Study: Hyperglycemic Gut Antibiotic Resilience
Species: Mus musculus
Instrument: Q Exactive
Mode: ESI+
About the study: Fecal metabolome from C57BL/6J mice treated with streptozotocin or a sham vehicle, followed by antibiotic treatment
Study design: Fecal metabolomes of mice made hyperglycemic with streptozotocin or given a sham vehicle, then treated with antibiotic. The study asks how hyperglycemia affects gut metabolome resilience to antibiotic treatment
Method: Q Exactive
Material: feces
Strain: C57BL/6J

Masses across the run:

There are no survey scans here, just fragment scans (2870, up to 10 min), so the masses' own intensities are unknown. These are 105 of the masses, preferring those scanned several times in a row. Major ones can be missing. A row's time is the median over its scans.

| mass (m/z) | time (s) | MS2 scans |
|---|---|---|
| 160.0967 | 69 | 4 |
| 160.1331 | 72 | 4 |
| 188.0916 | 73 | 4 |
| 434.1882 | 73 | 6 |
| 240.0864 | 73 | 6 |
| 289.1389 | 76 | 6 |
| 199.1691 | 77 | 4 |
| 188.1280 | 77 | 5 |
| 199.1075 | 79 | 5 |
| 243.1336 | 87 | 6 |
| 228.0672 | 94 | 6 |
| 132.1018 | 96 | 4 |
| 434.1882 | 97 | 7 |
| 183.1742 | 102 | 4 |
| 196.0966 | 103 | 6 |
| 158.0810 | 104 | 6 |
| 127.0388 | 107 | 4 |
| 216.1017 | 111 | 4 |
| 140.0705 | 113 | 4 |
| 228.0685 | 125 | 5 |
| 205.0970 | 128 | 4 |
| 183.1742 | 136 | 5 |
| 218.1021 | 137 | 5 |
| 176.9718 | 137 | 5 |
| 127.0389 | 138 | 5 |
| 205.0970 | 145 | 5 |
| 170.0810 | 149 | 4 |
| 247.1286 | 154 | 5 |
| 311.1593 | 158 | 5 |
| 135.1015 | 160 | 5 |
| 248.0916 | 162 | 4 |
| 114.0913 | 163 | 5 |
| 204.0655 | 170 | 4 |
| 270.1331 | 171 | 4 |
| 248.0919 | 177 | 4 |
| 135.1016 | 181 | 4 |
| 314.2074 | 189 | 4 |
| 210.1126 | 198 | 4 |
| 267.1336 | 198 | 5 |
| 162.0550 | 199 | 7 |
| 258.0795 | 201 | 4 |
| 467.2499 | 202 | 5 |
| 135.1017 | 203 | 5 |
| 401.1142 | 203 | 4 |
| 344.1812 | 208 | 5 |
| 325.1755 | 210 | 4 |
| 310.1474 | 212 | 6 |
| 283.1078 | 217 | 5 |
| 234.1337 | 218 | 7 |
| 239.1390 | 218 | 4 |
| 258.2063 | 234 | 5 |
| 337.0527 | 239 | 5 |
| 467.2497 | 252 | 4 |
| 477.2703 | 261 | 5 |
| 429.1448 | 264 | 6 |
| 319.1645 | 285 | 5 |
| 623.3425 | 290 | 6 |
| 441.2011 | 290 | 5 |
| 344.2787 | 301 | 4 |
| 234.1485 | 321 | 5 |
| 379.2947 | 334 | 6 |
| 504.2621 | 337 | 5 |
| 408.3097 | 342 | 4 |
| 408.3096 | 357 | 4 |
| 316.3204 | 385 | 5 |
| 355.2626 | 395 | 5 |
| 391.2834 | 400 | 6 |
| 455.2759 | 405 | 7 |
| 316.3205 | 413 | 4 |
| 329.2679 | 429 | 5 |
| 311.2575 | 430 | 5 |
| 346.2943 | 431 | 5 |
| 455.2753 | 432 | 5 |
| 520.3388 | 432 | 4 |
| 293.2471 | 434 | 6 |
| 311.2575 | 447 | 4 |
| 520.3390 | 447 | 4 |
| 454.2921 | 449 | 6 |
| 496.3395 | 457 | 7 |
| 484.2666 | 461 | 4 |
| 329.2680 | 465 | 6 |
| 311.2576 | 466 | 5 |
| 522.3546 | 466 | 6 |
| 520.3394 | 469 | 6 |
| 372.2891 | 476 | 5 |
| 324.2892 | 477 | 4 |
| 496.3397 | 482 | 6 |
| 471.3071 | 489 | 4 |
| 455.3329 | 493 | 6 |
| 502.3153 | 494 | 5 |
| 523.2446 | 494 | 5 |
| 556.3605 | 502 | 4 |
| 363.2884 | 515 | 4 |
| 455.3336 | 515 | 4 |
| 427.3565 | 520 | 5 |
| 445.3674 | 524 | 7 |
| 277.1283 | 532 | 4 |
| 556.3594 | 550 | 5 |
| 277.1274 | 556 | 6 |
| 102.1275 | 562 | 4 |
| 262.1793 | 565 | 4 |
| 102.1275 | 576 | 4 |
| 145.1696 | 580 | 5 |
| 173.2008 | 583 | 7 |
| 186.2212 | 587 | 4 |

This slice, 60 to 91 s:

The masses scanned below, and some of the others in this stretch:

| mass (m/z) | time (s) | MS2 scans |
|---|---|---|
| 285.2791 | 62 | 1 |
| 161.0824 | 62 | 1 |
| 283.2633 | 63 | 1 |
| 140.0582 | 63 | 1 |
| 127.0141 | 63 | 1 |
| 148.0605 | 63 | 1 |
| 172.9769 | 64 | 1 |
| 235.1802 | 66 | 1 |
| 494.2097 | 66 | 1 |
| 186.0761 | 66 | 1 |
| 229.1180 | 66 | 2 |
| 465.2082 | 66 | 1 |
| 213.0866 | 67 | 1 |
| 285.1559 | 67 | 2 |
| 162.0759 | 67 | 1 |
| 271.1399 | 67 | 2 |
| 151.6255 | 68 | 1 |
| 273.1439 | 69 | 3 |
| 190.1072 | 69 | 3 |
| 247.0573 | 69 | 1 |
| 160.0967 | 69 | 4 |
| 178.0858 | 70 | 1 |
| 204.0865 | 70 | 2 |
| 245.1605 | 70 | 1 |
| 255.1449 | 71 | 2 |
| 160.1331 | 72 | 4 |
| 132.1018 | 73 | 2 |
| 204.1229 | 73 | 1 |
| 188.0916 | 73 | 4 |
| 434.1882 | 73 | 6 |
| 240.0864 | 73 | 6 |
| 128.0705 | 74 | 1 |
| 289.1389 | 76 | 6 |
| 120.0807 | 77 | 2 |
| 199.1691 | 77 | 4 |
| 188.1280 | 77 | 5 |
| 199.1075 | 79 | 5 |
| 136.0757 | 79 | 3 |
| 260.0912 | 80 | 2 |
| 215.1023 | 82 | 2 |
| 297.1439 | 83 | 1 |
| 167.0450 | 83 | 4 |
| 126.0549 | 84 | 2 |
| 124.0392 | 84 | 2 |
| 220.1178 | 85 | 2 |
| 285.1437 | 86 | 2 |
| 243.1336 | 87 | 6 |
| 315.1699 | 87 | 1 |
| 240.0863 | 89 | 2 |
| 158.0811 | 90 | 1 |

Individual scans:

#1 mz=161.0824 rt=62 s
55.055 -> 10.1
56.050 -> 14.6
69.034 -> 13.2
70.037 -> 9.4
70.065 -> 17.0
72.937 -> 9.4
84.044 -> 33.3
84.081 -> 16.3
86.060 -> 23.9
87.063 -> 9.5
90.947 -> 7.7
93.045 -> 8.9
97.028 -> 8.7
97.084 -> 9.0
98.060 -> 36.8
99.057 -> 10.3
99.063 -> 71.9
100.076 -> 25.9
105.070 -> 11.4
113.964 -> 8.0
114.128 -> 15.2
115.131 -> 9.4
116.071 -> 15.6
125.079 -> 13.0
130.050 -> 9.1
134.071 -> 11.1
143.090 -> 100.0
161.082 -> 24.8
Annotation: Ion formula probably C8H9N4+. A better scan would help confirm this.

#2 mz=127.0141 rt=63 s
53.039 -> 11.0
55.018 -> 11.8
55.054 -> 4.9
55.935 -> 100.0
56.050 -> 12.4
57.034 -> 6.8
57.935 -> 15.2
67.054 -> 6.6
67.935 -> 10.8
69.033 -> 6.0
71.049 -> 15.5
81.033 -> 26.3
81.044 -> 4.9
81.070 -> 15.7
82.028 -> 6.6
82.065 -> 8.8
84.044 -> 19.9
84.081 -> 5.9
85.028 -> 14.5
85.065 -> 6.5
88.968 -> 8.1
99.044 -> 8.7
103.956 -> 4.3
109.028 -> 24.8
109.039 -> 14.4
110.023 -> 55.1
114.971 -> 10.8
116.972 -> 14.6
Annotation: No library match. No formula scored well. Small ions: 55.018 C3H3O+.

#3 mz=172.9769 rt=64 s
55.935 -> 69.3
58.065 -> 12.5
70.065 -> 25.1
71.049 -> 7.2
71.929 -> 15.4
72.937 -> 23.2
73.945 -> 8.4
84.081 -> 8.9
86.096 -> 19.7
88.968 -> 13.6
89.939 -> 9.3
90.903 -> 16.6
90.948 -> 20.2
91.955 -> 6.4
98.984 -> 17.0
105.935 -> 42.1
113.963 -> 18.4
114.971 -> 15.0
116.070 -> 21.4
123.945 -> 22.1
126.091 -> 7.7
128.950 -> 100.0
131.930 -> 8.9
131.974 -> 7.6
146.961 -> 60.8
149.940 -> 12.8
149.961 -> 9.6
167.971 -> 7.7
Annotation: Likely inorganic or metal-containing ion. Estimated probability 0.80.

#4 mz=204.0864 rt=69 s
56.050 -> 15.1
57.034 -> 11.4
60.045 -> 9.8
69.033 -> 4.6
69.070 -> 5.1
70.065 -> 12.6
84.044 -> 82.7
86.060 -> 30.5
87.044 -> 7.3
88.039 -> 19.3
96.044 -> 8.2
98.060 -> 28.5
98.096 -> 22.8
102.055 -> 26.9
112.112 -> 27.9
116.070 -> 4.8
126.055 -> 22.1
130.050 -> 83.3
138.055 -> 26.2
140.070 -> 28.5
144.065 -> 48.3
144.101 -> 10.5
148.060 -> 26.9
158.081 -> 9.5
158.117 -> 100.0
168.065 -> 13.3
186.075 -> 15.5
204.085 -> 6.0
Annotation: Composition C8H14NO5+; not identified further. Estimated probability 1.00.
Peaks:
- 56.050 = C3H6N+
- 57.034 = C3H5O+
- 60.045 = C2H6NO+
- 69.033 = C4H5O+
- 69.070 = C5H9+
- 70.065 = C4H8N+
- 84.044 = C4H6NO+
- 86.060 = C4H8NO+
- 87.044 = C4H7O2+
- 88.039 = C3H6NO2+
- 96.044 = C5H6NO+
- 98.060 = C5H8NO+
- 98.096 = C6H12N+
- 102.055 = C4H8NO2+
- 116.070 = C5H10NO2+
- 126.055 = C6H8NO2+
- 130.050 = C5H8NO3+
- 138.055 = C7H8NO2+
- 140.070 = C7H10NO2+
- 144.065 = C6H10NO3+
- 148.060 = C5H10NO4+
- 158.081 = C7H12NO3+
- 168.065 = C8H10NO3+
- 186.075 = C8H12NO4+
- 204.085 = C8H14NO5+ precursor

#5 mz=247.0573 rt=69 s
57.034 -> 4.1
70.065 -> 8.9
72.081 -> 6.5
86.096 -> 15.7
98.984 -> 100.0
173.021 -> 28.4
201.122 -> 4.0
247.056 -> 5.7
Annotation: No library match. No formula scored well. Small ions: 86.096 C5H12N+, 72.081 C4H10N+, 70.065 C4H8N+.

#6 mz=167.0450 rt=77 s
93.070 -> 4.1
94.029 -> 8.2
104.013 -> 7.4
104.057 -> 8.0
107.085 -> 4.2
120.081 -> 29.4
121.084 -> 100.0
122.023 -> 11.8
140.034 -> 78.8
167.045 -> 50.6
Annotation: Ion C7H7N2O3+, likely [M+H]+ of C7H6N2O3; structure open.

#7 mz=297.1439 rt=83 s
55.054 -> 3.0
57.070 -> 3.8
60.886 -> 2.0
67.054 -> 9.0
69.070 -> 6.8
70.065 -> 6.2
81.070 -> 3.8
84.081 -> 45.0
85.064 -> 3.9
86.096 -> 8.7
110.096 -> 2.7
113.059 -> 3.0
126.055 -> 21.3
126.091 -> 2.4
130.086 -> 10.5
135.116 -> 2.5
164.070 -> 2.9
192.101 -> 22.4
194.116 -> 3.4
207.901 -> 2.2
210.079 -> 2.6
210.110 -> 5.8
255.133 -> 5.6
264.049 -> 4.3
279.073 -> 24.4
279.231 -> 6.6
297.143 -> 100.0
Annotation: Ion C14H21N2O5+, likely [M+H]+ of C14H20N2O5; structure open. Estimated probability 0.95.
Peaks:
- 55.054 = C4H7+
- 57.070 = C4H9+
- 67.054 = C5H7+
- 69.070 = C5H9+
- 70.065 = C4H8N+
- 81.070 = C6H9+
- 84.081 = C5H10N+
- 85.064 = C5H9O+
- 86.096 = C5H12N+
- 110.096 = C7H12N+
- 113.059 = C6H9O2+
- 126.055 = C6H8NO2+
- 126.091 = C7H12NO+
- 130.086 = C6H12NO2+
- 135.116 = C10H15+
- 164.070 = C9H10NO2+
- 192.101 = C11H14NO2+
- 255.133 = C12H19N2O4+
- 297.143 = C14H21N2O5+ precursor
Chance of each structure for C14H20N2O5 [M+H]+:
- CC(=O)NC(CCCCn1ccc(=O)c(O)c1C)C(=O)O (in silico), p=0.10
- CC(=O)NC(CCCCn1cc(O)c(=O)cc1C)C(=O)O (in silico), p=0.07
- not listed, p=0.83

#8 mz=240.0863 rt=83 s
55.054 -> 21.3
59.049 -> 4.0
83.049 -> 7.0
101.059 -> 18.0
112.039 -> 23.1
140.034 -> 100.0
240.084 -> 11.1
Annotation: Ion C11H14NO5+, likely [M+H]+ of C11H13NO5; structure open. Estimated probability 0.95.
Peaks:
- 55.054 = C4H7+
- 59.049 = C3H7O+
- 83.049 = C5H7O+
- 101.059 = C5H9O2+
- 112.039 = C5H6NO2+
- 140.034 = C6H6NO3+
- 240.084 = C11H14NO5+ precursor

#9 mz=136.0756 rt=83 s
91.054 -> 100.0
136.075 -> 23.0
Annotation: Composition C8H10NO+; not identified further. Estimated probability 1.00. Likely class: Benzene and substituted derivatives.
Peaks:
- 91.054 = C7H7+
- 136.075 = C8H10NO+ precursor

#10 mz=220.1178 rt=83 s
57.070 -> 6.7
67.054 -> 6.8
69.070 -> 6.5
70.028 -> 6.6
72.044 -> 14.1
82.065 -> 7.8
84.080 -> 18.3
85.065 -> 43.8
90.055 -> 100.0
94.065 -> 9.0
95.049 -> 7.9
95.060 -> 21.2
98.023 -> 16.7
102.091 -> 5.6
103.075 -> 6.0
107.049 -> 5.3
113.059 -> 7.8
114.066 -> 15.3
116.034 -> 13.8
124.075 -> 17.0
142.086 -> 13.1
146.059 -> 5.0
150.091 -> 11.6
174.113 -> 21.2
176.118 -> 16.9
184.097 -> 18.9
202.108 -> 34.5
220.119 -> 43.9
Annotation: [M+H]+ of C9H17NO5. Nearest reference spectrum pantothenic acid, C(C)(C)(CO)C(O)C(=O)NCCC(=O)O; the fit is partial, so an isomer is as likely.
Peaks:
- 57.070 = C4H9+
- 67.054 = C5H7+
- 69.070 = C5H9+
- 70.028 = C3H4NO+
- 72.044 = C3H6NO+
- 85.065 = C5H9O+
- 90.055 = C3H8NO2+
- 95.049 = C6H7O+
- 98.023 = C4H4NO2+
- 103.075 = C5H11O2+
- 113.059 = C6H9O2+
- 116.034 = C4H6NO3+
- 124.075 = C7H10NO+
- 142.086 = C7H12NO2+
- 174.113 = C8H16NO3+
- 184.097 = C9H14NO3+
- 202.108 = C9H16NO4+
- 220.119 = C9H18NO5+ precursor

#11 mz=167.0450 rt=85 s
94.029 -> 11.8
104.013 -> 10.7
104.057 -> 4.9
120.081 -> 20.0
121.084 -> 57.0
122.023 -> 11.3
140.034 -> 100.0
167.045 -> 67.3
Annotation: Ion C7H7N2O3+, likely [M+H]+ of C7H6N2O3; structure open. Estimated probability 0.99.
Peaks:
- 94.029 = C5H4NO+
- 122.023 = C6H4NO2+
- 140.034 = C6H6NO3+
- 167.045 = C7H7N2O3+ precursor
Chance of each structure for C7H6N2O3 [M+H]+:
- 6-carbamoylpyridine-2-carboxylic acid, NC(=O)c1cccc(C(=O)O)n1, p=0.14
- 2-carbamoylpyridine-4-carboxylic acid, NC(=O)c1cc(C(=O)O)ccn1, p=0.05
- not listed, p=0.81

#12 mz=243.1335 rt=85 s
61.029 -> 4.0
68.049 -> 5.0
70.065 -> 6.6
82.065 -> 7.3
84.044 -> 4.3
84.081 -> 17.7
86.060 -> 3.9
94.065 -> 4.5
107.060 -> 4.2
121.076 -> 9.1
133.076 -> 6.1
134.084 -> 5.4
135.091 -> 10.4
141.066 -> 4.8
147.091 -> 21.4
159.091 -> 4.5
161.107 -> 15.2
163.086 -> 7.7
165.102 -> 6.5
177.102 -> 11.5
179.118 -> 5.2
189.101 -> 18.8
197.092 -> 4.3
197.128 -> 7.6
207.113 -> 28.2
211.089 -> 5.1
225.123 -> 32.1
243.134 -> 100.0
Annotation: Ion C11H19N2O4+, likely [M+H]+ of C11H18N2O4; structure open. Estimated probability 0.97.
Peaks:
- 61.029 = C2H5O2+
- 68.049 = C4H6N+
- 70.065 = C4H8N+
- 82.065 = C5H8N+
- 84.044 = C4H6NO+
- 84.081 = C5H10N+
- 86.060 = C4H8NO+
- 94.065 = C6H8N+
- 107.060 = C6H7N2+
- 121.076 = C7H9N2+
- 133.076 = C8H9N2+
- 134.084 = C8H10N2+•
- 135.091 = C8H11N2+
- 141.066 = C6H9N2O2+
- 147.091 = C9H11N2+
- 159.091 = C10H11N2+
- 161.107 = C10H13N2+
- 163.086 = C9H11N2O+
- 165.102 = C9H13N2O+
- 177.102 = C10H13N2O+
- 189.101 = C11H13N2O+
- 197.092 = C9H13N2O3+
- 197.128 = C10H17N2O2+
- 207.113 = C11H15N2O2+
- 225.123 = C11H17N2O3+
- 243.134 = C11H19N2O4+ precursor

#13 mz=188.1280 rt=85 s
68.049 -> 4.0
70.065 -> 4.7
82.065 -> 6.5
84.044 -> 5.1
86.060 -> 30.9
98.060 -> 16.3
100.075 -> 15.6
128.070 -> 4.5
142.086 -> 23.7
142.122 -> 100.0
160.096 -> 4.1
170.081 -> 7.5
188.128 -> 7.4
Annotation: Ion C9H18NO3+, likely [M+H]+ of C9H17NO3; structure open. Estimated probability 0.97.
Peaks:
- 68.049 = C4H6N+
- 70.065 = C4H8N+
- 82.065 = C5H8N+
- 84.044 = C4H6NO+
- 86.060 = C4H8NO+
- 98.060 = C5H8NO+
- 100.075 = C5H10NO+
- 128.070 = C6H10NO2+
- 142.086 = C7H12NO2+
- 142.122 = C8H16NO+
- 160.096 = C7H14NO3+
- 188.128 = C9H18NO3+ precursor
Chance of each structure for C9H17NO3 [M+H]+:
- 4-methyl-2-(2-oxopropylamino)pentanoic acid, CC(=O)CNC(CC(C)C)C(=O)O, p=0.20
- 3-methyl-2-(2-oxopropylamino)pentanoic acid, CCC(C)C(NCC(C)=O)C(=O)O, p=0.05
- not listed, p=0.75

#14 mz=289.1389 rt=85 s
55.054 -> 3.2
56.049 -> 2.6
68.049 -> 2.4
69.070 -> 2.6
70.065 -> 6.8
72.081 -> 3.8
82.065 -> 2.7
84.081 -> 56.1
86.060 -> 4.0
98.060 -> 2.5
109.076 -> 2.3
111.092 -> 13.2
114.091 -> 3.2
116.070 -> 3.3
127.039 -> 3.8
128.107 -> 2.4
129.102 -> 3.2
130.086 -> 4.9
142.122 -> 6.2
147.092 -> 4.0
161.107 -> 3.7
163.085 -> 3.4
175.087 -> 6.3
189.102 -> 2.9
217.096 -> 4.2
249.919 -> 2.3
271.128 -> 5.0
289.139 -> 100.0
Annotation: Ion C12H21N2O6+, likely [M+H]+ of C12H20N2O6; structure open. Estimated probability 0.92. Likely class: Diazines.
Peaks:
- 55.054 = C4H7+
- 56.049 = C3H6N+
- 68.049 = C4H6N+
- 69.070 = C5H9+
- 70.065 = C4H8N+
- 72.081 = C4H10N+
- 82.065 = C5H8N+
- 84.081 = C5H10N+
- 86.060 = C4H8NO+
- 98.060 = C5H8NO+
- 109.076 = C6H9N2+
- 111.092 = C6H11N2+
- 114.091 = C6H12NO+
- 116.070 = C5H10NO2+
- 127.039 = C6H7O3+
- 128.107 = C7H14NO+
- 129.102 = C6H13N2O+
- 130.086 = C6H12NO2+
- 142.122 = C8H16NO+
- 147.092 = C9H11N2+
- 161.107 = C10H13N2+
- 175.087 = C10H11N2O+
- 189.102 = C11H13N2O+
- 217.096 = C12H13N2O2+
- 271.128 = C12H19N2O5+
- 289.139 = C12H21N2O6+ precursor

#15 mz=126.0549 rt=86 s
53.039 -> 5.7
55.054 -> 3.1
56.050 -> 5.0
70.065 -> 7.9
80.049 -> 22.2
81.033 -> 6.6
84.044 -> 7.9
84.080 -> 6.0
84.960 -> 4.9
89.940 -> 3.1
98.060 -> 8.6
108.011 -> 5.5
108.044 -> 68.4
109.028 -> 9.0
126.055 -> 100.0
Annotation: Composition C6H8NO2+; not identified further. May be an in-source fragment. Estimated probability 1.00.
Peaks:
- 53.039 = C4H5+
- 55.054 = C4H7+
- 56.050 = C3H6N+
- 70.065 = C4H8N+
- 80.049 = C5H6N+
- 81.033 = C5H5O+
- 84.044 = C4H6NO+
- 98.060 = C5H8NO+
- 108.044 = C6H6NO+
- 109.028 = C6H5O2+
- 126.055 = C6H8NO2+ precursor

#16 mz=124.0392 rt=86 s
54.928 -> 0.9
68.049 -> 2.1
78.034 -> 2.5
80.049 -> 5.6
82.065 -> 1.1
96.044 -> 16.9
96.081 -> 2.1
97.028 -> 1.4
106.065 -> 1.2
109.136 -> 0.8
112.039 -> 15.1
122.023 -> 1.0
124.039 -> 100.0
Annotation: Composition C6H6NO2+; not identified further. Estimated probability 1.00.
Peaks:
- 68.049 = C4H6N+
- 78.034 = C5H4N+
- 80.049 = C5H6N+
- 96.044 = C5H6NO+
- 97.028 = C5H5O2+
- 124.039 = C6H6NO2+ precursor

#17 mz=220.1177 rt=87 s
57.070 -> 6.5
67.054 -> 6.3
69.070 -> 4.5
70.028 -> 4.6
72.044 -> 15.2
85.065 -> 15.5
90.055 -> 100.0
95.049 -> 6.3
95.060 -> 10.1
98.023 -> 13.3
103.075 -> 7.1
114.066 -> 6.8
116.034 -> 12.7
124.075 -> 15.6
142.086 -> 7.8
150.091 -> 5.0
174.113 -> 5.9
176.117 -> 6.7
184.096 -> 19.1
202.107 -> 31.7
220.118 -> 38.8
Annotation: [M+H]+ of pantothenic acid (C9H17NO5); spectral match. CC(C)(CO)C(O)C(=O)NCCC(=O)O.
Peaks:
- 57.070 = C4H9+
- 67.054 = C5H7+
- 69.070 = C5H9+
- 70.028 = C3H4NO+
- 72.044 = C3H6NO+
- 85.065 = C5H9O+
- 90.055 = C3H8NO2+
- 95.049 = C6H7O+
- 98.023 = C4H4NO2+
- 103.075 = C5H11O2+
- 116.034 = C4H6NO3+
- 124.075 = C7H10NO+
- 142.086 = C7H12NO2+
- 174.113 = C8H16NO3+
- 184.096 = C9H14NO3+
- 202.107 = C9H16NO4+
- 220.118 = C9H18NO5+ precursor

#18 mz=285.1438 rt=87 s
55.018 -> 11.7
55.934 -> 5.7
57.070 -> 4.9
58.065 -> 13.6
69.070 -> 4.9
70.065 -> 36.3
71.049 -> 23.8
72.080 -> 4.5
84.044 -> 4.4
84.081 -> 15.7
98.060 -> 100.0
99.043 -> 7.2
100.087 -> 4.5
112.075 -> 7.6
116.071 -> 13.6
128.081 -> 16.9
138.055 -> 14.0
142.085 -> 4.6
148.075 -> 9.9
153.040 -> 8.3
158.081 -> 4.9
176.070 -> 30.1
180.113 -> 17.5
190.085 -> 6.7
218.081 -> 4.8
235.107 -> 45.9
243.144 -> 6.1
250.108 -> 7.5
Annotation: Ion formula probably C13H21N2O5+. Another ion of the same compound would help confirm this. Estimated probability 0.64.
Peaks:
- 55.018 = C3H3O+
- 57.070 = C4H9+
- 58.065 = C3H8N+
- 69.070 = C5H9+
- 70.065 = C4H8N+
- 71.049 = C4H7O+
- 72.080 = C4H10N+
- 84.044 = C4H6NO+
- 84.081 = C5H10N+
- 98.060 = C5H8NO+
- 99.043 = C5H7O2+
- 112.075 = C6H10NO+
- 116.071 = C5H10NO2+
- 138.055 = C7H8NO2+
- 142.085 = C7H12NO2+
- 148.075 = C9H10NO+
- 158.081 = C7H12NO3+
- 176.070 = C10H10NO2+
- 190.085 = C11H12NO2+
- 218.081 = C12H12NO3+
- 235.107 = C12H15N2O3+
- 250.108 = C13H16NO4+

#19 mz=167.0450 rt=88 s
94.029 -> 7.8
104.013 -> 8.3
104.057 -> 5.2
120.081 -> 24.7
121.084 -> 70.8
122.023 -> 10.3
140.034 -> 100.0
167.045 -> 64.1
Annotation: Ion C7H7N2O3+, likely [M+H]+ of C7H6N2O3; structure open. Estimated probability 0.99.
Peaks:
- 94.029 = C5H4NO+
- 122.023 = C6H4NO2+
- 140.034 = C6H6NO3+
- 167.045 = C7H7N2O3+ precursor
Chance of each structure for C7H6N2O3 [M+H]+:
- 6-carbamoylpyridine-2-carboxylic acid, NC(=O)c1cccc(C(=O)O)n1, p=0.14
- 2-carbamoylpyridine-4-carboxylic acid, NC(=O)c1cc(C(=O)O)ccn1, p=0.05
- not listed, p=0.81

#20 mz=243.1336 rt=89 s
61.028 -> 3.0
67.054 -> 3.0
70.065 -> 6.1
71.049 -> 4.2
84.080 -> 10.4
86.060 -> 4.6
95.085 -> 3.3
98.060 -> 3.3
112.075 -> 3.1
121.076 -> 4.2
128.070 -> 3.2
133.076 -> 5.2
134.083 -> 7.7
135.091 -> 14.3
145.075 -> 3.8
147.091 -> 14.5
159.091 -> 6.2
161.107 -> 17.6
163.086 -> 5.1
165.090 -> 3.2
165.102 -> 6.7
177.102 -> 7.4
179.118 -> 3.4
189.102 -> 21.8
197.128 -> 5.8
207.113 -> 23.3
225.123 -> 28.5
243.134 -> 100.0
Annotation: Ion C11H19N2O4+, likely [M+H]+ of C11H18N2O4; structure open. Estimated probability 0.96. Likely class: Diazines.
Peaks:
- 61.028 = C2H5O2+
- 67.054 = C5H7+
- 70.065 = C4H8N+
- 71.049 = C4H7O+
- 84.080 = C5H10N+
- 86.060 = C4H8NO+
- 95.085 = C7H11+
- 98.060 = C5H8NO+
- 112.075 = C6H10NO+
- 121.076 = C7H9N2+
- 128.070 = C6H10NO2+
- 133.076 = C8H9N2+
- 134.083 = C8H10N2+•
- 135.091 = C8H11N2+
- 145.075 = C9H9N2+
- 147.091 = C9H11N2+
- 159.091 = C10H11N2+
- 161.107 = C10H13N2+
- 163.086 = C9H11N2O+
- 165.090 = C10H13O2+
- 165.102 = C9H13N2O+
- 177.102 = C10H13N2O+
- 179.118 = C10H15N2O+
- 189.102 = C11H13N2O+
- 197.128 = C10H17N2O2+
- 207.113 = C11H15N2O2+
- 225.123 = C11H17N2O3+
- 243.134 = C11H19N2O4+ precursor

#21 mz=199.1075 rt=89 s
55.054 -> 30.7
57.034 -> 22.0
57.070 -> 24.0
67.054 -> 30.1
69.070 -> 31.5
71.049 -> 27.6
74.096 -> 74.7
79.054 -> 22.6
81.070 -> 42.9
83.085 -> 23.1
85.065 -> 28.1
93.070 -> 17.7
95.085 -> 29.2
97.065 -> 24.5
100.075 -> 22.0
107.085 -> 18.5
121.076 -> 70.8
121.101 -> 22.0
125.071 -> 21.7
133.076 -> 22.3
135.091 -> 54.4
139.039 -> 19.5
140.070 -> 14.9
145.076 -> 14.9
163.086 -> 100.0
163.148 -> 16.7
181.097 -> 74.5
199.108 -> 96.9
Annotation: Ion C9H15N2O3+, likely [M+H]+ of C9H14N2O3; structure open. Estimated probability 0.92.
Peaks:
- 55.054 = C4H7+
- 57.034 = C3H5O+
- 57.070 = C4H9+
- 67.054 = C5H7+
- 69.070 = C5H9+
- 71.049 = C4H7O+
- 74.096 = C4H12N+
- 79.054 = C6H7+
- 81.070 = C6H9+
- 83.085 = C6H11+
- 85.065 = C5H9O+
- 93.070 = C7H9+
- 95.085 = C7H11+
- 97.065 = C6H9O+
- 100.075 = C5H10NO+
- 107.085 = C8H11+
- 121.076 = C7H9N2+
- 125.071 = C6H9N2O+
- 133.076 = C8H9N2+
- 135.091 = C8H11N2+
- 139.039 = C7H7O3+
- 140.070 = C7H10NO2+
- 145.076 = C9H9N2+
- 163.086 = C9H11N2O+
- 181.097 = C9H13N2O2+
- 199.108 = C9H15N2O3+ precursor
Chance of each structure for C9H14N2O3 [M+H]+:
- 2-Methyl-3-(2',3',4'-trihydroxybutyl)pyrazine, Cc1nccnc1CC(O)C(O)CO, p=0.28
- 4-(6-methylpyrazin-2-yl)butane-1,2,3-triol, Cc1cncc(CC(O)C(O)CO)n1, p=0.12
- not listed, p=0.60

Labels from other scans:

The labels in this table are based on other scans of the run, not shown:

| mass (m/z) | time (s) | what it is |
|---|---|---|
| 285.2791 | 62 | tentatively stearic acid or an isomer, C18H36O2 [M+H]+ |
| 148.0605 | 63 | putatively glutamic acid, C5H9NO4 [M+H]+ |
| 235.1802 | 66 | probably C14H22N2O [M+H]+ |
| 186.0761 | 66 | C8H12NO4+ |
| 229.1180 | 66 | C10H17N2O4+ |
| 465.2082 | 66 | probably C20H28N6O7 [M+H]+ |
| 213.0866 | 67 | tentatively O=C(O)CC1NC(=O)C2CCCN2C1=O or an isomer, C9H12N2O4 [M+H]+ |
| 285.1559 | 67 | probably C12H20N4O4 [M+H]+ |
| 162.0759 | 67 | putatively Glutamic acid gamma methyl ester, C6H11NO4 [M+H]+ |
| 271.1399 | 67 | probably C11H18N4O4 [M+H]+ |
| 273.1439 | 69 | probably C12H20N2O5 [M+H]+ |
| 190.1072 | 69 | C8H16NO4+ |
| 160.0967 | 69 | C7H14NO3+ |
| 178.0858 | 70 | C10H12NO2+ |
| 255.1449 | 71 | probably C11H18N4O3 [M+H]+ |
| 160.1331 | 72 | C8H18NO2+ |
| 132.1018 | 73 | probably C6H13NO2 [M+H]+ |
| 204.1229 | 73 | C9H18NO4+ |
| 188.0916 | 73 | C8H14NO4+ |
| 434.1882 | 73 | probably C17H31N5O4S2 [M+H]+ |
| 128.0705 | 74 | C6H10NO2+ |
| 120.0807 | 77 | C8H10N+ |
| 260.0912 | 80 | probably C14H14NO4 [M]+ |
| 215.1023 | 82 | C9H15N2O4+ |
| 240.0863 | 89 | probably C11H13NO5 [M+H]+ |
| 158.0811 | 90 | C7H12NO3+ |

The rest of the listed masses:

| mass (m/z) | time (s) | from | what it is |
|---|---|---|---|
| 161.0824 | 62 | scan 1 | tentatively C8H9N4+ |
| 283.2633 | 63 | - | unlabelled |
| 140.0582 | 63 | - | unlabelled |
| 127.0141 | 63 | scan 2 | unlabelled |
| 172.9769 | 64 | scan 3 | probably an inorganic or metal-containing ion |
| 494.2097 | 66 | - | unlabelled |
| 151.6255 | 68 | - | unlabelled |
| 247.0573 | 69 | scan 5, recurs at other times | unlabelled (perhaps background, or a peak's tail) |
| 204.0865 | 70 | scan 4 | C8H14NO5+ |
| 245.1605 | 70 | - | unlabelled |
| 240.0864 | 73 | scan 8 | probably C11H13NO5 [M+H]+ |
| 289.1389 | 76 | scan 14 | probably C12H20N2O6 [M+H]+ |
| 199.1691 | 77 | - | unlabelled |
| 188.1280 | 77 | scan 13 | probably C9H17NO3 [M+H]+ |
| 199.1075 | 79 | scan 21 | probably C9H14N2O3 [M+H]+ |
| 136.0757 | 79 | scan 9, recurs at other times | C8H10NO+ (perhaps background, or a peak's tail) |
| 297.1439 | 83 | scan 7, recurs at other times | probably C14H20N2O5 [M+H]+ (perhaps background, or a peak's tail) |
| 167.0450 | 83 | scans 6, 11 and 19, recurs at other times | probably C7H6N2O3 [M+H]+ (perhaps background, or a peak's tail) |
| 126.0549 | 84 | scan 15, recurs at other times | C6H8NO2+ (perhaps background, or a peak's tail) |
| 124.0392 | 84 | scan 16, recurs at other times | C6H6NO2+ (perhaps background, or a peak's tail) |
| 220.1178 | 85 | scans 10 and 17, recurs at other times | putatively pantothenic acid, C9H17NO5 [M+H]+ (perhaps background, or a peak's tail) |
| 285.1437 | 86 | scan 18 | tentatively C13H21N2O5+ |
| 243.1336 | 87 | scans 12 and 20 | probably C11H18N2O4 [M+H]+ |
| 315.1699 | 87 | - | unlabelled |